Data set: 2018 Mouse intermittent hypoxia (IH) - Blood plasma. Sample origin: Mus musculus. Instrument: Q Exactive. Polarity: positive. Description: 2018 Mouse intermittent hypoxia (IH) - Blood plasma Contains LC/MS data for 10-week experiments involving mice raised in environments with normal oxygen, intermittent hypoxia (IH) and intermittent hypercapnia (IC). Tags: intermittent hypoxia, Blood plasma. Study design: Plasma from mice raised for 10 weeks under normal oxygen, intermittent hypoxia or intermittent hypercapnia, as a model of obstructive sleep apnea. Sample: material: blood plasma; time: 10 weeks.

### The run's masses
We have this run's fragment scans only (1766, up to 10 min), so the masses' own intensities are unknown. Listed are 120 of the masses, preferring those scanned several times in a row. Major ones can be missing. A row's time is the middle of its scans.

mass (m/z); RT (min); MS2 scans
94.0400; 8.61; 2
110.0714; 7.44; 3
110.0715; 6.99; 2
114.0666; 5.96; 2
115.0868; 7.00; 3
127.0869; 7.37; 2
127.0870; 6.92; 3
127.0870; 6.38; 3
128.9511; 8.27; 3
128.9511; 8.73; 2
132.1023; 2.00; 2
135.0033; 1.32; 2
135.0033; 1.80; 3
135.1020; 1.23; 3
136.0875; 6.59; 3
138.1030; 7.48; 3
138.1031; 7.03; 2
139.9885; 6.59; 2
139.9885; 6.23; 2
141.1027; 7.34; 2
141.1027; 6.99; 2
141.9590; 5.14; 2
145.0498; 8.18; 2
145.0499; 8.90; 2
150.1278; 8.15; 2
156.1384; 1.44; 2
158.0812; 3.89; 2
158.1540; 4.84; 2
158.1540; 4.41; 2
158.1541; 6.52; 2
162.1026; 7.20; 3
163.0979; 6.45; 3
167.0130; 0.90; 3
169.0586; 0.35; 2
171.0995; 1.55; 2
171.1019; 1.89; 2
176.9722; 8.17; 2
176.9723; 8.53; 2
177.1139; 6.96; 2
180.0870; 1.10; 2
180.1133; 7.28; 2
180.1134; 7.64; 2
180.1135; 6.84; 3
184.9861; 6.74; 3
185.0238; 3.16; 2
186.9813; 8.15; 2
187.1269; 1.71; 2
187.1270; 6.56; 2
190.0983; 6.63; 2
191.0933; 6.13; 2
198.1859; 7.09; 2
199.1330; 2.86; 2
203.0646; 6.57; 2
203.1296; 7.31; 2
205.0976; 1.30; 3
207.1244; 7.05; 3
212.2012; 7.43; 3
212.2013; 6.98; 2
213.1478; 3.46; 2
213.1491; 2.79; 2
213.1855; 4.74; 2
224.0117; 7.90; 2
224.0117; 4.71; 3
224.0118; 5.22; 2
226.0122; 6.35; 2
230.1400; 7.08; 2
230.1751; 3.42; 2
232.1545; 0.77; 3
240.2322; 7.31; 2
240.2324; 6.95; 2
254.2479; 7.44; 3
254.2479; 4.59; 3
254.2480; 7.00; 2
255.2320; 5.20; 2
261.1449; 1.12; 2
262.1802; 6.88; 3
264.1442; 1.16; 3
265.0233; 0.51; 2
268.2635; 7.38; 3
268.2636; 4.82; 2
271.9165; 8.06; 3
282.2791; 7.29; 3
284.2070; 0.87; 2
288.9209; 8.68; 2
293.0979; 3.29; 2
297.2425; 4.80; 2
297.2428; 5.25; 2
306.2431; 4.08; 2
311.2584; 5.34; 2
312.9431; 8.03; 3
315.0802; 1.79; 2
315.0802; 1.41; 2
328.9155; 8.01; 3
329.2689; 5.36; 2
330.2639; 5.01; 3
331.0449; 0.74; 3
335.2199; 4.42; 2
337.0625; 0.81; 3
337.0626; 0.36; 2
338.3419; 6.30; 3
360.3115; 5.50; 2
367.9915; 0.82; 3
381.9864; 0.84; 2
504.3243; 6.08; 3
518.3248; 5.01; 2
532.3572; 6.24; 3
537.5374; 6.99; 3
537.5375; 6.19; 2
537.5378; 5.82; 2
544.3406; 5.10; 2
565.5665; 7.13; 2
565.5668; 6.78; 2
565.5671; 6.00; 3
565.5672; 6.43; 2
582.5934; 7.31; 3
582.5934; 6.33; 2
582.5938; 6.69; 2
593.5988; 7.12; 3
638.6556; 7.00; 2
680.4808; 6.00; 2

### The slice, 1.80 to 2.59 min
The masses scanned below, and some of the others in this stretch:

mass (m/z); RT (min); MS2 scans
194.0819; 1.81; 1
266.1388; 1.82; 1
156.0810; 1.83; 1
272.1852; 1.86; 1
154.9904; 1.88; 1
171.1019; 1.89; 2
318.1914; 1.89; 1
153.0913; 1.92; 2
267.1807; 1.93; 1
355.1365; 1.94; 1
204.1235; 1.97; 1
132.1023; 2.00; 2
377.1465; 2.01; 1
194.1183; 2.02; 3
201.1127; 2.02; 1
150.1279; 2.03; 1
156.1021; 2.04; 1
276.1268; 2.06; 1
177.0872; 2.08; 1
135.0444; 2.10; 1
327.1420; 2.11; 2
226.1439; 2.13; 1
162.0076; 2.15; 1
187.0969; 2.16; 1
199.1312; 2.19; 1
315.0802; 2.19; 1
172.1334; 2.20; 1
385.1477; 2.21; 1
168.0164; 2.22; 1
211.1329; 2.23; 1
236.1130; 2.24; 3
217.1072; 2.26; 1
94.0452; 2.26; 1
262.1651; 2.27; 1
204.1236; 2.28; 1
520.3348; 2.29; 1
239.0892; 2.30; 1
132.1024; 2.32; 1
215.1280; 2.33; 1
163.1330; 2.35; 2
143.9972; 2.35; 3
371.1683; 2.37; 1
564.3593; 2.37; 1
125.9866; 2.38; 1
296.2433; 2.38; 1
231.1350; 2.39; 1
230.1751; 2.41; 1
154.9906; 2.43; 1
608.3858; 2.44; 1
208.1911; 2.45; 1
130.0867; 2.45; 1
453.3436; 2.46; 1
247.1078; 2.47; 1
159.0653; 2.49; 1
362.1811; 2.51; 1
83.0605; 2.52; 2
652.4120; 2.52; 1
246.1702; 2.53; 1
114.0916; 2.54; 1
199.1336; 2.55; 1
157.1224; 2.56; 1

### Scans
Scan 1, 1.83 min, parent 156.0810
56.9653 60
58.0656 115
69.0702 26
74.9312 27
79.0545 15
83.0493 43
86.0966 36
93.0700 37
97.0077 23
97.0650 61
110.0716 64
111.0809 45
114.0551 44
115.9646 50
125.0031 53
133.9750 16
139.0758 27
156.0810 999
Precursor loses C3H9N to 97.0077. Formula: undetermined. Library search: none.

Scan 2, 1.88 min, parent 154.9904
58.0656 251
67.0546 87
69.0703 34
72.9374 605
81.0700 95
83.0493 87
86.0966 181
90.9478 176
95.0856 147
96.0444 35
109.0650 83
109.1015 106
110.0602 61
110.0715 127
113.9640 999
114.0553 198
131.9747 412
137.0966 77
Reads as iron adduct ion (FeC4H7N2O+).

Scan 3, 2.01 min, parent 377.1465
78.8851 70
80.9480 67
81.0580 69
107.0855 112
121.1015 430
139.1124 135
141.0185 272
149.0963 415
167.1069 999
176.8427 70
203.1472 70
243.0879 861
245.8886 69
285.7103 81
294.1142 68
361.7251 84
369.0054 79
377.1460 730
[M+H]+ of C17H20N4O6; best candidate, uncertain: Riboflavin, Cc1cc2nc3c(=O)[nH]c(=O)nc-3n(CC(O)C(O)C(O)CO)c2cc1C.
Chance of each structure for C17H20N4O6 [M+H]+:
- Riboflavin, Cc1cc2nc3c(=O)[nH]c(=O)nc-3n(CC(O)C(O)C(O)CO)c2cc1C (0.56)
- other (0.44)
Fragment ions:
- m/z 107.0855 C8H11+
- m/z 121.1015 C9H13+
- m/z 139.1124 C9H15O+
- m/z 141.0185 C6H5O4+
- m/z 149.0963 C10H13O+
- m/z 167.1069 C10H15O2+
- m/z 243.0879 C12H11N4O2+ (loss of C5H10O4)
- m/z 377.1460 precursor

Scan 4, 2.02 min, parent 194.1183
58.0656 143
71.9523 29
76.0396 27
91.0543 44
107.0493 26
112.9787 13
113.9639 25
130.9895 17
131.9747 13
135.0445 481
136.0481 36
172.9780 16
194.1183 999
Likely formula C11H16NO2 ([M]+, ion C11H16NO2+).
Chance of each structure for C11H16NO2 [M]+:
- (4-carboxyphenyl)methyl-trimethylazanium, C[N+](C)(C)Cc1ccc(C(=O)O)cc1 (0.53)
- (3-carboxyphenyl)methyl-trimethylazanium, C[N+](C)(C)Cc1cccc(C(=O)O)c1 (0.06)
- other (0.41)
Fragment ions:
- m/z 58.0656 C3H8N+ (loss of C8H8O2)
- m/z 76.0396 C2H6NO2+ (loss of C9H10)
- m/z 91.0543 C7H7+ (loss of C4H9NO2)
- m/z 107.0493 C7H7O+ (loss of C4H9NO)
- m/z 135.0445 C8H7O2+ (loss of C3H9N)
- m/z 194.1183 precursor

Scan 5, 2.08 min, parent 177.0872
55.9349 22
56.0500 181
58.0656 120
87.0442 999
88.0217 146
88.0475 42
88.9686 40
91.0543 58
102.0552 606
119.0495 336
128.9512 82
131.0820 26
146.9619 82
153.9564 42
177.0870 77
[M+H]+ of C6H12N2O4; best candidate, uncertain: Ethylenediaminediacetic acid, O=C(O)CNCCNCC(=O)O.
Chance of each structure for C6H12N2O4 [M+H]+:
- Ethylenediaminediacetic acid, O=C(O)CNCCNCC(=O)O (0.52)
- other (0.48)
Fragment ions:
- m/z 56.0500 C3H6N+ (loss of C3H7NO4)
- m/z 58.0656 C3H8N+ (loss of C3H5NO4)
- m/z 87.0442 C4H7O2+ (loss of C2H6N2O2)
- m/z 102.0552 C4H8NO2+ (loss of C2H5NO2)
- m/z 177.0870 precursor

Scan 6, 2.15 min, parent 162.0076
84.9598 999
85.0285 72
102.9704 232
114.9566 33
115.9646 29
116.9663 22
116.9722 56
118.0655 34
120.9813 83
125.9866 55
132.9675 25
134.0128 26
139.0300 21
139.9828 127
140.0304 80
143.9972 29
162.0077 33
Reads as inorganic or metal-containing ion.

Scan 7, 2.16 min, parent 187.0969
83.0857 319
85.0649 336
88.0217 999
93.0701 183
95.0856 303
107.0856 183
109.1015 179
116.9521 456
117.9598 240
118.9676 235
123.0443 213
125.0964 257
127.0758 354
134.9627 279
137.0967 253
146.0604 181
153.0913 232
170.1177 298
The ion is C9H15O4+. A better scan would help confirm this.

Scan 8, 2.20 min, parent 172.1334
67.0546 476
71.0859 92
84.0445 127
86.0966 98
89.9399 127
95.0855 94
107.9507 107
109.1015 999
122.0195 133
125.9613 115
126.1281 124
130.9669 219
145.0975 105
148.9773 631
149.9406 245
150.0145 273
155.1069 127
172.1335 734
Likely formula C9H14O2 ([M+NH4]+, ion C9H18NO2+).

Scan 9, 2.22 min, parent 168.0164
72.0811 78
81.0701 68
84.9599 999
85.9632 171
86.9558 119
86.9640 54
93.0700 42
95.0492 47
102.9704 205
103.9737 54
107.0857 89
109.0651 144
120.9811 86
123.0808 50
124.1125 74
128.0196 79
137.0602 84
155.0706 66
Formula: undetermined. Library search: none.

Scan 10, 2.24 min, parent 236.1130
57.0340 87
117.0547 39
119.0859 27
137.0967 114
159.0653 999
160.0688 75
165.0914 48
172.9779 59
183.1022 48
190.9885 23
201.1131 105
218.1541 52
[M+NH4]+ of C9H14O6; best candidate, uncertain: triacetin, CC(=O)OCC(COC(C)=O)OC(C)=O.
Chance of each structure for C9H14O6 [M+NH4]+:
- triacetin, CC(=O)OCC(COC(C)=O)OC(C)=O (0.54)
- other (0.46)
Fragment ions:
- m/z 57.0340 C3H5O+ (loss of C6H13NO5)
- m/z 159.0653 C7H11O4+ (loss of C2H7NO2)

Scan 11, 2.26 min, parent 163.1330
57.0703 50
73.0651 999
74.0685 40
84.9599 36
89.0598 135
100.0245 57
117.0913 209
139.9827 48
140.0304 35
Likely Diethylene glycol diethyl ether, CCOCCOCCOCC (C8H18O3, [M+H]+).
Chance of each structure for C8H18O3 [M+H]+:
- Diethylene glycol diethyl ether, CCOCCOCCOCC (0.79)
- other (0.21)
Fragment ions:
- m/z 57.0703 C4H9+ (loss of C4H10O3)
- m/z 73.0651 C4H9O+ (piece *CCOCC)
- m/z 89.0598 C4H9O2+ (piece *OCCOCC)
- m/z 117.0913 C6H13O2+ (loss of C2H6O)

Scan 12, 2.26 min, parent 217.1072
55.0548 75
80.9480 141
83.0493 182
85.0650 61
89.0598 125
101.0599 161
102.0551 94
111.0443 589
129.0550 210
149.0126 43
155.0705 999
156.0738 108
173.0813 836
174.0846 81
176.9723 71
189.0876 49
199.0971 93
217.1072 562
[M+H]+ of C10H16O5; best candidate, uncertain: Lactone G (AA-DEG), O=C1CCCCC(=O)OCCOCCO1.
Chance of each structure for C10H16O5 [M+H]+:
- Lactone G (AA-DEG), O=C1CCCCC(=O)OCCOCCO1 (0.61)
- other (0.39)
Fragment ions:
- m/z 55.0548 C4H7+ (loss of C6H10O5)
- m/z 83.0493 C5H7O+ (loss of C5H10O4)
- m/z 85.0650 C5H9O+ (loss of C5H8O4)
- m/z 89.0598 C4H9O2+ (loss of C6H8O3)
- m/z 101.0599 C5H9O2+ (loss of C5H8O3)
- m/z 111.0443 C6H7O2+ (loss of C4H10O3)
- m/z 129.0550 C6H9O3+ (loss of C4H8O2)
- m/z 155.0705 C8H11O3+ (loss of C2H6O2)
- m/z 173.0813 C8H13O4+ (loss of C2H4O)
- m/z 199.0971 C10H15O4+ (loss of H2O)
- m/z 217.1072 precursor

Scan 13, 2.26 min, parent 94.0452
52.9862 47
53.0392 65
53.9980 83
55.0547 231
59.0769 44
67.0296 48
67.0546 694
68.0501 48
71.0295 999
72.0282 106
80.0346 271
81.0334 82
Formula: undetermined. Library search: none.

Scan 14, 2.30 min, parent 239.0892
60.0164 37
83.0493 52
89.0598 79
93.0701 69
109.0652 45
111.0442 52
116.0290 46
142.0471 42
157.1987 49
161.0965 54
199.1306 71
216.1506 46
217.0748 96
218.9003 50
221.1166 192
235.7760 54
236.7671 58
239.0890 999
Appears at about the same time as scan 12, and together they fit one molecule, C10H16O5, as [M+H]+ there and [M+Na]+ here. So this ion is probably C10H16NaO5+.

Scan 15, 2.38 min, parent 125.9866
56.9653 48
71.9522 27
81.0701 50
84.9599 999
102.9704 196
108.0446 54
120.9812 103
Reads as calcium adduct ion (CaC3H4NO2+).

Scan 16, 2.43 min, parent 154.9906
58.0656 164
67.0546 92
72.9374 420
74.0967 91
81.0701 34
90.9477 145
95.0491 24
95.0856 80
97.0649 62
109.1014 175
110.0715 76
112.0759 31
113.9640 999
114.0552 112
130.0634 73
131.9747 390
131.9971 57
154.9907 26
Reads as iron adduct ion (FeC4H7N2O+).

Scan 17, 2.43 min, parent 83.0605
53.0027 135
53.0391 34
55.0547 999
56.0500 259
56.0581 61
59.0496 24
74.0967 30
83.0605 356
Likely formula C4H6N2 ([M+H]+, ion C4H7N2+).

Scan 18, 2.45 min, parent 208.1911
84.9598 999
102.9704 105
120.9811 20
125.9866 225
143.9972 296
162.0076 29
Ion formula probably C10H26NO3+. The call may need more than this one scan. Some main peaks are unassigned, so the spectrum may be mixed.

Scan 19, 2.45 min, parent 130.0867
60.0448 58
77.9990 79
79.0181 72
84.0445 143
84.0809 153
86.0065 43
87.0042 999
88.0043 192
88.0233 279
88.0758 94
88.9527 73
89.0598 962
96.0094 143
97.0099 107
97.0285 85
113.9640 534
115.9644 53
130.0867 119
Ion formula probably C6H12NO2+. Some main peaks are unassigned, so the spectrum may be mixed.

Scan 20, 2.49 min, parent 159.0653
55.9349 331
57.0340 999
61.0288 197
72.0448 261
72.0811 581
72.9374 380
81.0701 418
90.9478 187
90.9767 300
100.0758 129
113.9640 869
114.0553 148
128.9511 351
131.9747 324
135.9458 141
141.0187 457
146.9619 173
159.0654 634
Ion formula probably C7H11O4+. A better scan would help confirm this. Some main peaks are unassigned, so the spectrum may be mixed.

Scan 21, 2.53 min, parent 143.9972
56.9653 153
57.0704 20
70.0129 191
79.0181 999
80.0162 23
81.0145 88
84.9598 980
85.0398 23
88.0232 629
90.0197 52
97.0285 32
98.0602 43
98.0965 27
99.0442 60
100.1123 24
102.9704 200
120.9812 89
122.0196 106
By mass alone: 79.0181 C5H3O+. Formula: undetermined. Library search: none.

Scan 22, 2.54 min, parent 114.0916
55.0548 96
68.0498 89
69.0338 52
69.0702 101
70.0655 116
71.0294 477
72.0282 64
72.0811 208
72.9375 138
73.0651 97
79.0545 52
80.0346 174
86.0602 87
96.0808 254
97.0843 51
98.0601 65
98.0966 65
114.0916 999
Likely formula C6H11NO ([M+H]+, ion C6H12NO+).
Fragment ions:
- m/z 55.0548 C4H7+ (loss of C2H5NO)
- m/z 68.0498 C4H6N+ (loss of C2H6O)
- m/z 69.0338 C4H5O+ (loss of C2H7N)
- m/z 69.0702 C5H9+ (loss of CH3NO)
- m/z 70.0655 C4H8N+ (loss of C2H4O)
- m/z 72.0811 C4H10N+ (loss of C2H2O)
- m/z 73.0651 C4H9O+ (loss of C2H3N)
- m/z 79.0545 C6H7+ (loss of H2O + NH3)
- m/z 86.0602 C4H8NO+ (loss of C2H4)
- m/z 96.0808 C6H10N+ (loss of H2O)
- m/z 98.0601 C5H8NO+ (loss of CH4)
- m/z 114.0916 precursor

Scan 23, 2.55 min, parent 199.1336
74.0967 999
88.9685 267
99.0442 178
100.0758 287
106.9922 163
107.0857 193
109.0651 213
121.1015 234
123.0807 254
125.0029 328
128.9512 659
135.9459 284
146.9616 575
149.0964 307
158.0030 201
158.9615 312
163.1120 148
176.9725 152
Ion formula probably C11H19O3+. Another ion of the same compound would help confirm this. Some main peaks are unassigned, so the spectrum may be mixed.

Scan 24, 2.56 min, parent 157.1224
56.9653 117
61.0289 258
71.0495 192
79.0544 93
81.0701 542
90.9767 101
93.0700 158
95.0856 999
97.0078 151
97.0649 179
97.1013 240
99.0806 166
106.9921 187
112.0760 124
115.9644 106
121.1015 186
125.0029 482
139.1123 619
Likely formula C9H16O2 ([M+H]+, ion C9H17O2+).
Fragment ions:
- m/z 61.0289 C2H5O2+ (loss of C7H12)
- m/z 71.0495 C4H7O+ (loss of C5H10O)
- m/z 79.0544 C6H7+
- m/z 81.0701 C6H9+ (loss of C3H8O2)
- m/z 93.0700 C7H9+
- m/z 95.0856 C7H11+ (loss of C2H6O2)
- m/z 97.0649 C6H9O+ (loss of C3H8O)
- m/z 97.1013 C7H13+ (loss of C2H4O2)
- m/z 99.0806 C6H11O+ (loss of C3H6O)
- m/z 121.1015 C9H13+ (loss of 2 H2O)
- m/z 139.1123 C9H15O+ (loss of H2O)

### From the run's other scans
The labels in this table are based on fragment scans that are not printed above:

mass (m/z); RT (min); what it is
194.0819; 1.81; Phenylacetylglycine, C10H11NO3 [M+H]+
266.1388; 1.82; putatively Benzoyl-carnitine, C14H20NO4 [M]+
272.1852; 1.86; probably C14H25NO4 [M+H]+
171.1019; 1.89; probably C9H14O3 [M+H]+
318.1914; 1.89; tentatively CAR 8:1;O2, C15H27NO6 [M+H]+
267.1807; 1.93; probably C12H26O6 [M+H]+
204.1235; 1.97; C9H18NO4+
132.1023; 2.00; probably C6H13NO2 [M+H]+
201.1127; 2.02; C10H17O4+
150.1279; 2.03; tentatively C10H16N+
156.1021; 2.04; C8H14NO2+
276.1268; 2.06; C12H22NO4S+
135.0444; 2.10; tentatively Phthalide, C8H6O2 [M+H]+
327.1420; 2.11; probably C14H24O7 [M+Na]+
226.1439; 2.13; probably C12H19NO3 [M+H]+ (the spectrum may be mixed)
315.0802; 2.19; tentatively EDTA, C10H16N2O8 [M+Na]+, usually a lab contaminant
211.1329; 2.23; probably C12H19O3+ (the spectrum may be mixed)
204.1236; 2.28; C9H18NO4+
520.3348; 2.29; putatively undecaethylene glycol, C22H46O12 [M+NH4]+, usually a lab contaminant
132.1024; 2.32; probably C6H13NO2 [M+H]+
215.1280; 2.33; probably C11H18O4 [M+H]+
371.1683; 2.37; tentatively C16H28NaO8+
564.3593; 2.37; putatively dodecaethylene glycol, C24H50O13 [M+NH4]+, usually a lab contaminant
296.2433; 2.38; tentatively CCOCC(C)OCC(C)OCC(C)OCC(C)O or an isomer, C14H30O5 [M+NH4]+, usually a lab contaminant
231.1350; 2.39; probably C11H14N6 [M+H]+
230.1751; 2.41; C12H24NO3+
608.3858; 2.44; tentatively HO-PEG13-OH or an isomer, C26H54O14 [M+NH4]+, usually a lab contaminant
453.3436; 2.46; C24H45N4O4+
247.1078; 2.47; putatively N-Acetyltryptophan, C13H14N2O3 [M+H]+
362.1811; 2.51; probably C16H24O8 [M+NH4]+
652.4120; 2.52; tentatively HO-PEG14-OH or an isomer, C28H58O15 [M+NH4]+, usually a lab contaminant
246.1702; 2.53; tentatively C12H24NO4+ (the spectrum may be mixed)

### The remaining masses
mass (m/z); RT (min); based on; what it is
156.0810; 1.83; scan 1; unknown
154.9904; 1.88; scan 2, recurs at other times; probably an iron adduct ion (perhaps background, or a peak's tail)
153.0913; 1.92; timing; probably [M+H-H2O]+ of the molecule that gives 171.1019 (C9H14O3)
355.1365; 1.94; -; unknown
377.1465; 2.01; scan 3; tentatively Riboflavin, C17H20N4O6 [M+H]+
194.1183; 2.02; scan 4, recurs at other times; probably C11H16NO2 [M]+ (perhaps background, or a peak's tail)
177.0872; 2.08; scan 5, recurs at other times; tentatively Ethylenediaminediacetic acid, C6H12N2O4 [M+H]+ (perhaps background, or a peak's tail)
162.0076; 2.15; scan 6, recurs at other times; probably an inorganic or metal-containing ion (perhaps background, or a peak's tail)
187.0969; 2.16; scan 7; probably C9H15O4+
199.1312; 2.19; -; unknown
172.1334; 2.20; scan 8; probably C9H14O2 [M+NH4]+
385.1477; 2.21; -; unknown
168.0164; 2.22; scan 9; unknown
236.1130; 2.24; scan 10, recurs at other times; tentatively triacetin, C9H14O6 [M+NH4]+ (perhaps background, or a peak's tail)
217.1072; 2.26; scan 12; tentatively Lactone G (AA-DEG), C10H16O5 [M+H]+, usually a lab contaminant
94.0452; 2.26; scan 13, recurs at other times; unknown (perhaps background, or a peak's tail)
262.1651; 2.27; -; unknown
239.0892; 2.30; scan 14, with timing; probably [M+Na]+ of the molecule that gives 217.1072 (tentatively Lactone G (AA-DEG)), usually a lab contaminant
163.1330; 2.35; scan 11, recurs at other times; likely Diethylene glycol diethyl ether, C8H18O3 [M+H]+, usually a lab contaminant (perhaps background, or a peak's tail)
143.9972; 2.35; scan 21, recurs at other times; unknown (perhaps background, or a peak's tail)
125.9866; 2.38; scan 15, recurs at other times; probably a calcium adduct ion (perhaps background, or a peak's tail)
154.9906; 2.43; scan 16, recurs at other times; probably an iron adduct ion (perhaps background, or a peak's tail)
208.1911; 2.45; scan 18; tentatively C10H26NO3+ (the spectrum may be mixed)
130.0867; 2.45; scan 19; tentatively C6H12NO2+ (the spectrum may be mixed)
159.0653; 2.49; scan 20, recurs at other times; tentatively C7H11O4+ (the spectrum may be mixed) (perhaps background, or a peak's tail)
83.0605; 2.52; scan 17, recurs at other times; probably C4H6N2 [M+H]+ (perhaps background, or a peak's tail)
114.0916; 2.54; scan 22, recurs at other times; probably C6H11NO [M+H]+ (perhaps background, or a peak's tail)
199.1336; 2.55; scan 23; tentatively C11H19O3+ (the spectrum may be mixed)
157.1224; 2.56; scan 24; probably C9H16O2 [M+H]+

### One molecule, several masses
- At 1.89 min, 2 masses probably come from one molecule, C9H14O3: 171.1019 [M+H]+ and 153.0913 [M+H-H2O]+.
- At 2.26 min, 2 masses probably come from one molecule, tentatively Lactone G (AA-DEG) (C10H16O5), usually a lab contaminant: 217.1072 [M+H]+ and 239.0892 [M+Na]+.